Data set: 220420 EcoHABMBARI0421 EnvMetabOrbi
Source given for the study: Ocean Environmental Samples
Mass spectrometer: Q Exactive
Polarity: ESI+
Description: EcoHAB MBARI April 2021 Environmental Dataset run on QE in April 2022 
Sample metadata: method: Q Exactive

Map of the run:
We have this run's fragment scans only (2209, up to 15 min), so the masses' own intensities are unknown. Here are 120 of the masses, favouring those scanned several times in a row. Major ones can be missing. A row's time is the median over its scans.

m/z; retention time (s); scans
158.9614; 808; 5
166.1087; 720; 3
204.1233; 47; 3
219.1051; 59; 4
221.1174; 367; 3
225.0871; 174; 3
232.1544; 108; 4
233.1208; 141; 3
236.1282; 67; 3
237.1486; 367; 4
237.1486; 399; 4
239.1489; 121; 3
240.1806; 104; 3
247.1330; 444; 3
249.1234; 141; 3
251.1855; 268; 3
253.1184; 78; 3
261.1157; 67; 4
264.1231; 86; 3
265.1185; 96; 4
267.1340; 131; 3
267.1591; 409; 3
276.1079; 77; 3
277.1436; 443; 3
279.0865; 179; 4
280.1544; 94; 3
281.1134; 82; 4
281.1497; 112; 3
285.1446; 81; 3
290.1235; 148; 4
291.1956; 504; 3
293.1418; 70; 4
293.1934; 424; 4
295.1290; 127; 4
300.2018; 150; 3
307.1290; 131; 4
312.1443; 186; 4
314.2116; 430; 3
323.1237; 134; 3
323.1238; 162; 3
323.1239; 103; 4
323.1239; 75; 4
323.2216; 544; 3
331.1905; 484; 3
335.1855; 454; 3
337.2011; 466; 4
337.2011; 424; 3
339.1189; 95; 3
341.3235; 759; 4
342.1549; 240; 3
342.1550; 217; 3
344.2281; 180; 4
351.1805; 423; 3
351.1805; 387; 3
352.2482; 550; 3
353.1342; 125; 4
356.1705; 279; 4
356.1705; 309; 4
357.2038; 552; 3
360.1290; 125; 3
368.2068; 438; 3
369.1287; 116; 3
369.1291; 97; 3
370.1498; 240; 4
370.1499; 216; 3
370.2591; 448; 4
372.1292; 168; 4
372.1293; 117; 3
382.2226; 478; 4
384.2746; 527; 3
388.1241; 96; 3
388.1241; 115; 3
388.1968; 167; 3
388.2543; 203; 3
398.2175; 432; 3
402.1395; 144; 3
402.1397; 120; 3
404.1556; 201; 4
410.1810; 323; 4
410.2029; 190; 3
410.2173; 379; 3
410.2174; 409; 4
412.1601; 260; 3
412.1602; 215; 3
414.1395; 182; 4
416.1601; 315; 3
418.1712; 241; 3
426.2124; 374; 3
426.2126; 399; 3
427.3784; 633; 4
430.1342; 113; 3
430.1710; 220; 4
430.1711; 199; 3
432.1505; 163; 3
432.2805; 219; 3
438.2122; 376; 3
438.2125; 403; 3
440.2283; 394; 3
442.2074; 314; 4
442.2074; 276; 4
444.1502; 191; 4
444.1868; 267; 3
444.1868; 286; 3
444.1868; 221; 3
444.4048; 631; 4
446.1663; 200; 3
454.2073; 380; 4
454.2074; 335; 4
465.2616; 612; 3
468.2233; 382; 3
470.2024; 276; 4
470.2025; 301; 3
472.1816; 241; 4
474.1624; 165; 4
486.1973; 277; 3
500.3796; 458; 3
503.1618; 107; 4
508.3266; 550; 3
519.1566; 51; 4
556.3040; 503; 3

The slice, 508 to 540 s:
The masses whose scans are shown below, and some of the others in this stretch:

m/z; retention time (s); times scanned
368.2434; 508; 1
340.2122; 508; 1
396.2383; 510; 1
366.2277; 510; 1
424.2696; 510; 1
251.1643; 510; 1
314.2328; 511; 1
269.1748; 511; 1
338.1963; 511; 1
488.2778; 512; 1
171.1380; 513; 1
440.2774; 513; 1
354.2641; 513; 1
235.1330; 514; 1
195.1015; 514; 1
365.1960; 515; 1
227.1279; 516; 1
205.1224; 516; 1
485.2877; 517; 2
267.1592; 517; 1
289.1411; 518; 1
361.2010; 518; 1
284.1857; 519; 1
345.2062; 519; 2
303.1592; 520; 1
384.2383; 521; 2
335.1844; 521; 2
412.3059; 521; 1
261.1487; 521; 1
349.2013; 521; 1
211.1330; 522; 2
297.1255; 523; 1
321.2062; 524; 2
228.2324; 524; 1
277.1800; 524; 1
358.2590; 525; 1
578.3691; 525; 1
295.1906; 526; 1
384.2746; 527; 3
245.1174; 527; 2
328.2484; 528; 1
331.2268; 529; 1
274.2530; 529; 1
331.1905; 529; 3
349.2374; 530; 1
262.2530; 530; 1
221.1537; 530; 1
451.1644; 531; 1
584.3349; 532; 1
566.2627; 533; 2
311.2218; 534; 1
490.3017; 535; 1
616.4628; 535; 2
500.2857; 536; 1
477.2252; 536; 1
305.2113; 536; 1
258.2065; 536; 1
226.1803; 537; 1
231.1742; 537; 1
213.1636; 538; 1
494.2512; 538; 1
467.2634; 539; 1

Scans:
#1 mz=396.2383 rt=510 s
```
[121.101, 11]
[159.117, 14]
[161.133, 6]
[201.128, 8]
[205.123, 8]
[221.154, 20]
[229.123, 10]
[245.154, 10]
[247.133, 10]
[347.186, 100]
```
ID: C21H34NO6+; most likely C21H30O6 as [M+NH4]+. No structure assigned. (p = 0.98).
Peak assignments: 347.186 = C20H27O5+; 247.133 = C15H19O3+; 245.154 = C16H21O2+; 221.154 = C14H21O2+; 205.123 = C13H17O2+; 201.128 = C14H17O+; 161.133 = C12H17+; 159.117 = C12H15+; 121.101 = C9H13+

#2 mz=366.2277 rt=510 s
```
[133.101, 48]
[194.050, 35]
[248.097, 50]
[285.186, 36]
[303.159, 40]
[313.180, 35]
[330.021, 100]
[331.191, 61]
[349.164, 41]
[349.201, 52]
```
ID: C20H32NO5+; most likely C20H28O5 as [M+NH4]+. No structure assigned. (p = 0.98).
Peak assignments: 349.201 = C20H29O5+; 331.191 = C20H27O4+; 313.180 = C20H25O3+; 303.159 = C18H23O4+; 285.186 = C19H25O2+; 133.101 = C10H13+

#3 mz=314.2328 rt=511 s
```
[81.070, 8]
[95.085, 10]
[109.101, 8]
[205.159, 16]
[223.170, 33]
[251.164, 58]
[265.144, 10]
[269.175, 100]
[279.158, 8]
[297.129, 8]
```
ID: C17H32NO4+; most likely C17H28O4 as [M+NH4]+. No structure assigned. (p = 0.91).
Peak assignments: 269.175 = C15H25O4+; 251.164 = C15H23O3+; 223.170 = C14H23O2+; 205.159 = C14H21O+; 109.101 = C8H13+; 95.085 = C7H11+; 81.070 = C6H9+

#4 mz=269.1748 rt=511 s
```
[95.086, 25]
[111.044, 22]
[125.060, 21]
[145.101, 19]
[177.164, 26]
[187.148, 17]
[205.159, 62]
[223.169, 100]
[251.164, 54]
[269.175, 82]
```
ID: The ion is C15H25O4+. (p = 1.00).
Peak assignments: 269.175 = precursor; 251.164 = C15H23O3+; 223.169 = C14H23O2+; 205.159 = C14H21O+; 187.148 = C14H19+; 177.164 = C13H21+; 145.101 = C11H13+; 125.060 = C7H9O2+; 111.044 = C6H7O2+; 95.086 = C7H11+

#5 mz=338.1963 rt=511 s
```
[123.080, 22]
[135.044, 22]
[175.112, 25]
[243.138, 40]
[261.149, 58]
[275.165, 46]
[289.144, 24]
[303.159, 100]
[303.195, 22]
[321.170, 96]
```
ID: C18H28NO5+; most likely C18H24O5 as [M+NH4]+. No structure assigned. (p = 0.97).
Peak assignments: 321.170 = C18H25O5+; 303.159 = C18H23O4+; 289.144 = C17H21O4+; 275.165 = C17H23O3+; 261.149 = C16H21O3+; 243.138 = C16H19O2+; 175.112 = C12H15O+; 135.044 = C8H7O2+; 123.080 = C8H11O+

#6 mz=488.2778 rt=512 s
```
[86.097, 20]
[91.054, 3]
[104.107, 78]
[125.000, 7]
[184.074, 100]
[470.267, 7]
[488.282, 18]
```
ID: Fragments are those of a lysophosphatidylcholine. Mass fits LPC 16:4, C24H42NO7P, as [M+H]+. Double-bond position and branching are not determined.
Peak assignments: 488.282 = precursor; 470.267 = C24H41NO6P+; 184.074 = C5H15NO4P+; 125.000 = C2H6O4P+; 104.107 = C5H14NO+; 86.097 = C5H12N+

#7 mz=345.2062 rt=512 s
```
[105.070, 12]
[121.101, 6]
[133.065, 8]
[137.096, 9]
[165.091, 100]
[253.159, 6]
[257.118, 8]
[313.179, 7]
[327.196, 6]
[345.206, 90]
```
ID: The ion is C21H29O4+. (p = 1.00).
Peak assignments: 345.206 = precursor; 327.196 = C21H27O3+; 313.179 = C20H25O3+; 257.118 = C16H17O3+; 253.159 = C18H21O+; 165.091 = C10H13O2+; 137.096 = C9H13O+; 133.065 = C9H9O+; 121.101 = C9H13+; 105.070 = C8H9+

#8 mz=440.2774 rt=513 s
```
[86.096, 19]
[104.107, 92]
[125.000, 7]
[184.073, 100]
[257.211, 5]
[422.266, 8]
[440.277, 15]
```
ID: lysophosphatidylcholine; LPC 12:0; C20H42NO7P; [M+H]+. The spectrum gives chain length, not branching or attachment site.
Peak assignments: 440.277 = precursor; 422.266 = C20H41NO6P+; 257.211 = C15H29O3+; 184.073 = C5H15NO4P+; 125.000 = C2H6O4P+; 104.107 = C5H14NO+; 86.096 = C5H12N+

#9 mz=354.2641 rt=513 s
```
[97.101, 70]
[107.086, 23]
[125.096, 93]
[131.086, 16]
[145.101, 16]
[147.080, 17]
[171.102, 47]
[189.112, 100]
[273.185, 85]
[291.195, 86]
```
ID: C20H36NO4+; most likely C20H32O4 as [M+NH4]+. No structure assigned. (p = 0.77).
Peak assignments: 291.195 = C18H27O3+; 273.185 = C18H25O2+; 189.112 = C9H17O4+; 171.102 = C9H15O3+; 147.080 = C10H11O+; 145.101 = C11H13+; 131.086 = C10H11+; 125.096 = C8H13O+; 107.086 = C8H11+; 97.101 = C7H13+

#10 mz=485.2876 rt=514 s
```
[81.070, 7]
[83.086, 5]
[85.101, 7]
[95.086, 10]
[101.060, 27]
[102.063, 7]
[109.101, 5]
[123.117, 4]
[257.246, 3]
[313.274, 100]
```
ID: [M+H]+ of LPG 16:0, C22H45O9P. (p = 0.91).
Peak assignments: 313.274 = C19H37O3+; 109.101 = C8H13+; 101.060 = C5H9O2+; 95.086 = C7H11+; 85.101 = C6H13+; 83.086 = C6H11+; 81.070 = C6H9+

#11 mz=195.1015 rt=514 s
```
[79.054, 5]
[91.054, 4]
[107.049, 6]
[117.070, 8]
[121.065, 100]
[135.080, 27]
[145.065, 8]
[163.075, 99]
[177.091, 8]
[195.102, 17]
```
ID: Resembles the [M+H-H2O]+ spectrum of Vanylglycol (COc1cc(C(O)CO)ccc1O, m/z 167.0703); the precursor differs by +C2H4. Ion formula C11H15O3+. The link is tentative.
Peak assignments: 195.102 = precursor; 177.091 = C11H13O2+; 163.075 = C10H11O2+; 135.080 = C9H11O+; 121.065 = C8H9O+; 107.049 = C7H7O+; 91.054 = C7H7+; 79.054 = C6H7+

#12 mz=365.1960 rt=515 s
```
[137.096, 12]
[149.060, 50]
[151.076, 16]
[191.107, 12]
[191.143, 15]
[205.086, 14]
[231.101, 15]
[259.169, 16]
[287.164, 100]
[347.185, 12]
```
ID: C20H29O6+; most likely C20H28O6 as [M+H]+. No structure assigned. (p = 0.95).
Structure candidates for C20H28O6 [M+H]+, most likely first: CC(=O)OC1CCC(C)(C)C2(O)C(O)C3C(=O)C4=C(CC3CC12)OCC4 (10%); COC(=O)C1(C)CCCC2(C)C1CCC1(O)OC12CCC1=CCOC1=O (4%); not listed (86%)
Peak assignments: 347.185 = C20H27O5+; 287.164 = C18H23O3+; 259.169 = C17H23O2+; 231.101 = C14H15O3+; 205.086 = C12H13O3+; 191.143 = C13H19O+; 191.107 = C12H15O2+; 151.076 = C9H11O2+; 149.060 = C9H9O2+; 137.096 = C9H13O+

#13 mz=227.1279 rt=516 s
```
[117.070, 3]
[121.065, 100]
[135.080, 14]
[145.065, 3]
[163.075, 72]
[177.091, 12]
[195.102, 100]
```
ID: C12H19O4+; most likely C12H18O4 as [M+H]+. No structure assigned. (p = 0.98).
Peak assignments: 195.102 = C11H15O3+; 177.091 = C11H13O2+; 163.075 = C10H11O2+; 135.080 = C9H11O+; 121.065 = C8H9O+

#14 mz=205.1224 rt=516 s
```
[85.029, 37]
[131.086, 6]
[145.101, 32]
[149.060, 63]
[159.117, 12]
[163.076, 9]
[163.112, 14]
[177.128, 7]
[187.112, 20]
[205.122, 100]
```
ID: The ion is C13H17O2+. (p = 1.00).
Peak assignments: 205.122 = precursor; 187.112 = C13H15O+; 177.128 = C12H17O+; 163.112 = C11H15O+; 163.076 = C10H11O2+; 159.117 = C12H15+; 149.060 = C9H9O2+; 145.101 = C11H13+; 131.086 = C10H11+; 85.029 = C4H5O2+

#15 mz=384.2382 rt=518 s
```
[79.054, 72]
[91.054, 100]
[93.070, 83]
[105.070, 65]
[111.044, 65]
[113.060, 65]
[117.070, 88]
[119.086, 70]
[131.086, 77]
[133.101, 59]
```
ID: C20H34NO6+; most likely C20H30O6 as [M+NH4]+. No structure assigned. (p = 0.99).
Peak assignments: 133.101 = C10H13+; 131.086 = C10H11+; 119.086 = C9H11+; 117.070 = C9H9+; 113.060 = C6H9O2+; 111.044 = C6H7O2+; 105.070 = C8H9+; 93.070 = C7H9+; 91.054 = C7H7+; 79.054 = C6H7+

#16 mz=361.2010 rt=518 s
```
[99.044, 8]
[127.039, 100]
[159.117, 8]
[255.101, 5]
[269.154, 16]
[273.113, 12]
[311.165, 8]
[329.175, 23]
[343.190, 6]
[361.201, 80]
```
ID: The ion is C21H29O5+. (p = 0.98).
Peak assignments: 361.201 = precursor; 343.190 = C21H27O4+; 329.175 = C20H25O4+; 311.165 = C20H23O3+; 273.113 = C16H17O4+; 269.154 = C18H21O2+; 159.117 = C12H15+; 127.039 = C6H7O3+; 99.044 = C5H7O2+

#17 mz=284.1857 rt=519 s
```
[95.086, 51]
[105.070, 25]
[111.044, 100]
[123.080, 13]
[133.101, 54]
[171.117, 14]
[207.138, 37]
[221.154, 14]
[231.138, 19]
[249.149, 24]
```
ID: The ion is C15H26NO4+. (p = 1.00).
Peak assignments: 249.149 = C15H21O3+; 231.138 = C15H19O2+; 221.154 = C14H21O2+; 207.138 = C13H19O2+; 171.117 = C13H15+; 133.101 = C10H13+; 123.080 = C8H11O+; 111.044 = C6H7O2+; 105.070 = C8H9+; 95.086 = C7H11+

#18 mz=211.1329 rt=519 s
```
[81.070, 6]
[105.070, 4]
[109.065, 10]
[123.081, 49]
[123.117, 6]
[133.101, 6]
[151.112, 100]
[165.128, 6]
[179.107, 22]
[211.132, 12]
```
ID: C12H19O3+; most likely C12H18O3 as [M+H]+. No structure assigned. (p = 0.89).
Structure candidates for C12H18O3 [M+H]+, most likely first: Jasmonic acid, CCC=CCC1C(=O)CCC1CC(=O)O (21%); CCCc1oc(CCC(=O)O)c(C)c1C (in silico) (9%); not listed (70%)
Peak assignments: 211.132 = precursor; 179.107 = C11H15O2+; 165.128 = C11H17O+; 151.112 = C10H15O+; 133.101 = C10H13+; 123.117 = C9H15+; 123.081 = C8H11O+; 109.065 = C7H9O+; 105.070 = C8H9+; 81.070 = C6H9+

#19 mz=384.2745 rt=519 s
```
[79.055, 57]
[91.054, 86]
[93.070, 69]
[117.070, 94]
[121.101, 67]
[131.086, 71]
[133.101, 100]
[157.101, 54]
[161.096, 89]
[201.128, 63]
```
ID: The ion is C21H38NO5+. (p = 0.99).
Peak assignments: 201.128 = C14H17O+; 161.096 = C11H13O+; 157.101 = C12H13+; 133.101 = C10H13+; 131.086 = C10H11+; 121.101 = C9H13+; 117.070 = C9H9+; 93.070 = C7H9+; 91.054 = C7H7+; 79.055 = C6H7+

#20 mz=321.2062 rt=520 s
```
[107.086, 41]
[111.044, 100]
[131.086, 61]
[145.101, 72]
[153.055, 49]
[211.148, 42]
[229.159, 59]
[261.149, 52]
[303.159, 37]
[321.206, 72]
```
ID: C19H29O4+; most likely C19H28O4 as [M+H]+. No structure assigned. (p = 0.76).
Peak assignments: 321.206 = precursor; 261.149 = C16H21O3+; 229.159 = C16H21O+; 211.148 = C16H19+; 153.055 = C8H9O3+; 145.101 = C11H13+; 131.086 = C10H11+; 111.044 = C6H7O2+; 107.086 = C8H11+

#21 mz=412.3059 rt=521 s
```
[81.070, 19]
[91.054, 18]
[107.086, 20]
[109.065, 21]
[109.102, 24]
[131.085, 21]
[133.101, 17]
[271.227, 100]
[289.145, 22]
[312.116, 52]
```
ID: C23H42NO5+; most likely C23H38O5 as [M+NH4]+. No structure assigned. (p = 0.91).
Structure candidates for C23H38O5 [M+NH4]+, most likely first: Gemeprost, CCCCC(C)(C)C(O)C=CC1C(O)CC(=O)C1CCCCC=CC(=O)OC (23%); not listed (77%)
Peak assignments: 271.227 = C16H31O3+; 133.101 = C10H13+; 131.085 = C10H11+; 109.102 = C8H13+; 109.065 = C7H9O+; 107.086 = C8H11+; 91.054 = C7H7+; 81.070 = C6H9+

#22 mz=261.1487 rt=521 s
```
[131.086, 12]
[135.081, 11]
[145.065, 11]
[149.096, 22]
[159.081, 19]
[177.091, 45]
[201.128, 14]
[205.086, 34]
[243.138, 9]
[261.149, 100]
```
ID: The ion is C16H21O3+. (p = 1.00).
Peak assignments: 261.149 = precursor; 243.138 = C16H19O2+; 205.086 = C12H13O3+; 201.128 = C14H17O+; 177.091 = C11H13O2+; 159.081 = C11H11O+; 149.096 = C10H13O+; 145.065 = C10H9O+; 135.081 = C9H11O+; 131.086 = C10H11+

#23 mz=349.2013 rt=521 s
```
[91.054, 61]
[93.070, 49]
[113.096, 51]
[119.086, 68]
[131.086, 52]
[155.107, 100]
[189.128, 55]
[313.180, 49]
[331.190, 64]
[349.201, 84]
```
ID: The ion is C20H29O5+. (p = 1.00).
Peak assignments: 349.201 = precursor; 331.190 = C20H27O4+; 313.180 = C20H25O3+; 189.128 = C13H17O+; 155.107 = C9H15O2+; 131.086 = C10H11+; 119.086 = C9H11+; 113.096 = C7H13O+; 93.070 = C7H9+; 91.054 = C7H7+

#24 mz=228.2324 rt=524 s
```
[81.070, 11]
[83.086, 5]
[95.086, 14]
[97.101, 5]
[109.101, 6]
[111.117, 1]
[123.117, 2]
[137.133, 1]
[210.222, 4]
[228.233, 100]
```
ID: C14H30NO+; most likely C14H29NO as [M+H]+. No structure assigned. (p = 0.85).
Peak assignments: 228.233 = precursor; 210.222 = C14H28N+; 123.117 = C9H15+; 111.117 = C8H15+; 109.101 = C8H13+; 97.101 = C7H13+; 95.086 = C7H11+; 83.086 = C6H11+; 81.070 = C6H9+

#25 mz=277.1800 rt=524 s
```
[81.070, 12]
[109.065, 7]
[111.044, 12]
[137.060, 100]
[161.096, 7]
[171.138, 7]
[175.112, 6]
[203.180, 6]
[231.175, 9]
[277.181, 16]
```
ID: The ion is C17H25O3+. (p = 1.00).
Peak assignments: 277.181 = precursor; 231.175 = C16H23O+; 203.180 = C15H23+; 175.112 = C12H15O+; 171.138 = C10H19O2+; 161.096 = C11H13O+; 137.060 = C8H9O2+; 111.044 = C6H7O2+; 109.065 = C7H9O+; 81.070 = C6H9+

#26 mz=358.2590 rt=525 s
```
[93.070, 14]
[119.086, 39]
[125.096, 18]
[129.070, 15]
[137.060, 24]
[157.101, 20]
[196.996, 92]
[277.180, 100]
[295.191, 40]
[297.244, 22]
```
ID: C19H36NO5+; most likely C19H32O5 as [M+NH4]+. No structure assigned. (p = 0.96).
Peak assignments: 295.191 = C17H27O4+; 277.180 = C17H25O3+; 157.101 = C12H13+; 137.060 = C8H9O2+; 129.070 = C10H9+; 125.096 = C8H13O+; 119.086 = C9H11+; 93.070 = C7H9+

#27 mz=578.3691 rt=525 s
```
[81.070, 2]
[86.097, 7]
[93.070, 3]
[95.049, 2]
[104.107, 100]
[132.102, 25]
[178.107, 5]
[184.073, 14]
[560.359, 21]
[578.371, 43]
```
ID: Best ion formula, uncertain: C32H52NO8+. (p = 0.52).
Peak assignments: 578.371 = precursor; 560.359 = C32H50NO7+; 178.107 = C7H16NO4+; 132.102 = C6H14NO2+; 104.107 = C5H14NO+; 86.097 = C5H12N+

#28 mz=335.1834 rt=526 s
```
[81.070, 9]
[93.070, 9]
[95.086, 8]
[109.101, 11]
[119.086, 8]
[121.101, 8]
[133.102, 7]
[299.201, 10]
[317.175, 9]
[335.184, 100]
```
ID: Best ion formula, uncertain: C17H28NaO5+. This spectrum alone may not be enough to confirm it. (p = 0.64).
Peak assignments: 335.184 = precursor; 133.102 = C10H13+; 121.101 = C9H13+; 119.086 = C9H11+; 109.101 = C8H13+; 95.086 = C7H11+; 93.070 = C7H9+; 81.070 = C6H9+

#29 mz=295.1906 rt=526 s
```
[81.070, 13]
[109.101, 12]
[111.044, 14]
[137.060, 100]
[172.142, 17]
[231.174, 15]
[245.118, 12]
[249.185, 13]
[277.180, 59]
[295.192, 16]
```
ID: The ion is C17H27O4+. (p = 1.00).
Peak assignments: 295.192 = precursor; 277.180 = C17H25O3+; 249.185 = C16H25O2+; 231.174 = C16H23O+; 137.060 = C8H9O2+; 111.044 = C6H7O2+; 109.101 = C8H13+; 81.070 = C6H9+

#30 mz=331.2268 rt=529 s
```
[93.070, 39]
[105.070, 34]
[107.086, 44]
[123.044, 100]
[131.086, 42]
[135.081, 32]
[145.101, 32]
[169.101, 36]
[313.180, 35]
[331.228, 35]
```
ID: The ion is C21H31O3+. (p = 1.00).
Peak assignments: 331.228 = precursor; 169.101 = C13H13+; 145.101 = C11H13+; 135.081 = C9H11O+; 131.086 = C10H11+; 123.044 = C7H7O2+; 107.086 = C8H11+; 105.070 = C8H9+; 93.070 = C7H9+

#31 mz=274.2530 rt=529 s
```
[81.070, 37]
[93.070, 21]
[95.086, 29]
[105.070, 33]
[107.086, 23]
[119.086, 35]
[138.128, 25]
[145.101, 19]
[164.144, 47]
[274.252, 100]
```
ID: C19H32N+; most likely C19H31N as [M+H]+. No structure assigned. (p = 0.75).
Peak assignments: 274.252 = precursor; 164.144 = C11H18N+; 145.101 = C11H13+; 138.128 = C9H16N+; 119.086 = C9H11+; 107.086 = C8H11+; 105.070 = C8H9+; 95.086 = C7H11+; 93.070 = C7H9+; 81.070 = C6H9+

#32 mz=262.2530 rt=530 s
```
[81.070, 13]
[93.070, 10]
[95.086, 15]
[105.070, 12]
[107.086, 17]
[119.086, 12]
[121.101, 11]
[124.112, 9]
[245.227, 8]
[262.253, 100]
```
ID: The ion is C18H32N+. (p = 1.00).
Peak assignments: 262.253 = precursor; 245.227 = C18H29+; 124.112 = C8H14N+; 121.101 = C9H13+; 119.086 = C9H11+; 107.086 = C8H11+; 105.070 = C8H9+; 95.086 = C7H11+; 93.070 = C7H9+; 81.070 = C6H9+

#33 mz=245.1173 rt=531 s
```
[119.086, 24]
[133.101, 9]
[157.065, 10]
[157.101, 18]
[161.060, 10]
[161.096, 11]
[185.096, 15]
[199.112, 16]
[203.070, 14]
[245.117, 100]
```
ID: The ion is C15H17O3+. (p = 1.00).
Peak assignments: 245.117 = precursor; 203.070 = C12H11O3+; 199.112 = C14H15O+; 185.096 = C13H13O+; 161.096 = C11H13O+; 161.060 = C10H9O2+; 157.101 = C12H13+; 157.065 = C11H9O+; 133.101 = C10H13+; 119.086 = C9H11+

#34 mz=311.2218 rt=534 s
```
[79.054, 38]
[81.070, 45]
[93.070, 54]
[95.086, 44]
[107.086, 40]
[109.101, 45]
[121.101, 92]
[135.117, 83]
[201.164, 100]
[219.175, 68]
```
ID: A weak lead: MG 15:3, C18H30O4, [M+H]+. (p = 0.78).
Peak assignments: 219.175 = C15H23O+; 201.164 = C15H21+; 135.117 = C10H15+; 121.101 = C9H13+; 109.101 = C8H13+; 107.086 = C8H11+; 95.086 = C7H11+; 93.070 = C7H9+; 81.070 = C6H9+; 79.054 = C6H7+

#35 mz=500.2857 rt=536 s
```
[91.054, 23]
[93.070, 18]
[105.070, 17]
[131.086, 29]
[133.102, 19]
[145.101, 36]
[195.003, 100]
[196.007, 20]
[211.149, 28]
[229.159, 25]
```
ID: C25H42NO9+; most likely C25H38O9 as [M+NH4]+. No structure assigned. (p = 0.95).
Peak assignments: 229.159 = C16H21O+; 211.149 = C16H19+; 145.101 = C11H13+; 133.102 = C10H13+; 131.086 = C10H11+; 105.070 = C8H9+; 93.070 = C7H9+; 91.054 = C7H7+

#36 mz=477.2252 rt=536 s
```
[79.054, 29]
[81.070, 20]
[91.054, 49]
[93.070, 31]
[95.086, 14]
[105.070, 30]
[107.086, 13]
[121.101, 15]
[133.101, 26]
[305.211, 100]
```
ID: Probably LPG 16:4, C22H37O9P, as [M+H]+. (p = 0.83).
Peak assignments: 305.211 = C19H29O3+; 133.101 = C10H13+; 121.101 = C9H13+; 107.086 = C8H11+; 105.070 = C8H9+; 95.086 = C7H11+; 93.070 = C7H9+; 91.054 = C7H7+; 81.070 = C6H9+; 79.054 = C6H7+

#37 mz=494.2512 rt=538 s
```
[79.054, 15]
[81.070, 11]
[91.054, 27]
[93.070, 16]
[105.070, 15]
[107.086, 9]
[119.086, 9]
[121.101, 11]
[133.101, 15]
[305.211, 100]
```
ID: Appears at about the same time as scan 36, and the two masses fit one molecule, C22H37O9P, as [M+H]+ there and [M+NH4]+ here. So this ion is probably C22H41NO9P+.
Peak assignments: 305.211 = C19H29O3+; 133.101 = C10H13+; 121.101 = C9H13+; 119.086 = C9H11+; 107.086 = C8H11+; 105.070 = C8H9+; 93.070 = C7H9+; 91.054 = C7H7+; 81.070 = C6H9+; 79.054 = C6H7+

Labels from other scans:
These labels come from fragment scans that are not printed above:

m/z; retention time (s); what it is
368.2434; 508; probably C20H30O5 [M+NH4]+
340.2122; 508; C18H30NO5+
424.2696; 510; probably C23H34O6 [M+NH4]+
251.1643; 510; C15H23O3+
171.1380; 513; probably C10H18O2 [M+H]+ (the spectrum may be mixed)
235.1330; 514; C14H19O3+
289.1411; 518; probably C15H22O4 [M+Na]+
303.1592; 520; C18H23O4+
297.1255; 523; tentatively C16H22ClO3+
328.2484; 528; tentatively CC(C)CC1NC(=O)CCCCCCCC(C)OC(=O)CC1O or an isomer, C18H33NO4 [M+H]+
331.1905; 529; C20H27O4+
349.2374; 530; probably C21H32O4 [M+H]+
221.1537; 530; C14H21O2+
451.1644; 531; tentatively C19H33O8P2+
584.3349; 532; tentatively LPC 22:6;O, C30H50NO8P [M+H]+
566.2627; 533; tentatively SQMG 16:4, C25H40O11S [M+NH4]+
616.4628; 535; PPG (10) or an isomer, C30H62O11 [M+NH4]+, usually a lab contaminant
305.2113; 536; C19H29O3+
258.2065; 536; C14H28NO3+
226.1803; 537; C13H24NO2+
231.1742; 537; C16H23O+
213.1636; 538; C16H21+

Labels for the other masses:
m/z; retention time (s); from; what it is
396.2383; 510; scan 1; probably C21H30O6 [M+NH4]+
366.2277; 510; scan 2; probably C20H28O5 [M+NH4]+
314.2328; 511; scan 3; probably C17H28O4 [M+NH4]+
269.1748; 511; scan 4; C15H25O4+
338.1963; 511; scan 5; probably C18H24O5 [M+NH4]+
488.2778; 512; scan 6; LPC 16:4, C24H42NO7P [M+H]+
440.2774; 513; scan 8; LPC 12:0, C20H42NO7P [M+H]+
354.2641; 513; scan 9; probably C20H32O4 [M+NH4]+
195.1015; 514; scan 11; C11H15O3+
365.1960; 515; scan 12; probably C20H28O6 [M+H]+
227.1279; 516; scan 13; probably C12H18O4 [M+H]+
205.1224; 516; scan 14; C13H17O2+
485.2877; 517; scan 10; LPG 16:0, C22H45O9P [M+H]+
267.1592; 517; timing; probably [M+H]+ of the molecule that gives 289.1411 (C15H22O4)
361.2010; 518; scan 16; C21H29O5+
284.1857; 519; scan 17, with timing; probably [M+NH4]+ of the molecule that gives 289.1411 (C15H22O4)
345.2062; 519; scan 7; C21H29O4+
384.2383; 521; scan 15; probably C20H30O6 [M+NH4]+
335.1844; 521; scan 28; tentatively C17H28NaO5+
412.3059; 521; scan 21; probably C23H38O5 [M+NH4]+
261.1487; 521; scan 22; C16H21O3+
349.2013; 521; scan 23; C20H29O5+
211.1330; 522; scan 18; probably C12H18O3 [M+H]+
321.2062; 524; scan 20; probably C19H28O4 [M+H]+
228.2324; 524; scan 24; probably C14H29NO [M+H]+
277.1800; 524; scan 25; C17H25O3+
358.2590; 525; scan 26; probably C19H32O5 [M+NH4]+
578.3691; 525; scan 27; tentatively C32H52NO8+
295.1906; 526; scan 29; C17H27O4+
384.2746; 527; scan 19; C21H38NO5+
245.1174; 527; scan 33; C15H17O3+
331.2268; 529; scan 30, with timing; probably [M+H-H2O]+ of the molecule that gives 349.2374 (C21H32O4)
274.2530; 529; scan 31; probably C19H31N [M+H]+
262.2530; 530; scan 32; C18H32N+
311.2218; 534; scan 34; tentatively MG 15:3, C18H30O4 [M+H]+
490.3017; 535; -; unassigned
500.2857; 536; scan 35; probably C25H38O9 [M+NH4]+
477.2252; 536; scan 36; likely LPG 16:4, C22H37O9P [M+H]+
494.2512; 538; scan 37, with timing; probably [M+NH4]+ of the molecule that gives 477.2252 (likely LPG 16:4)
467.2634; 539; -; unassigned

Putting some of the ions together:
- At 518 s, 3 masses probably come from one molecule, C15H22O4: 289.1411 [M+Na]+, 267.1592 [M+H]+ and 284.1857 [M+NH4]+.
- At 530 s, 2 masses probably come from one molecule, C21H32O4: 349.2374 [M+H]+ and 331.2268 [M+H-H2O]+.
- At 536 s, 2 masses probably come from one molecule, likely LPG 16:4 (C22H37O9P): 477.2252 [M+H]+ and 494.2512 [M+NH4]+.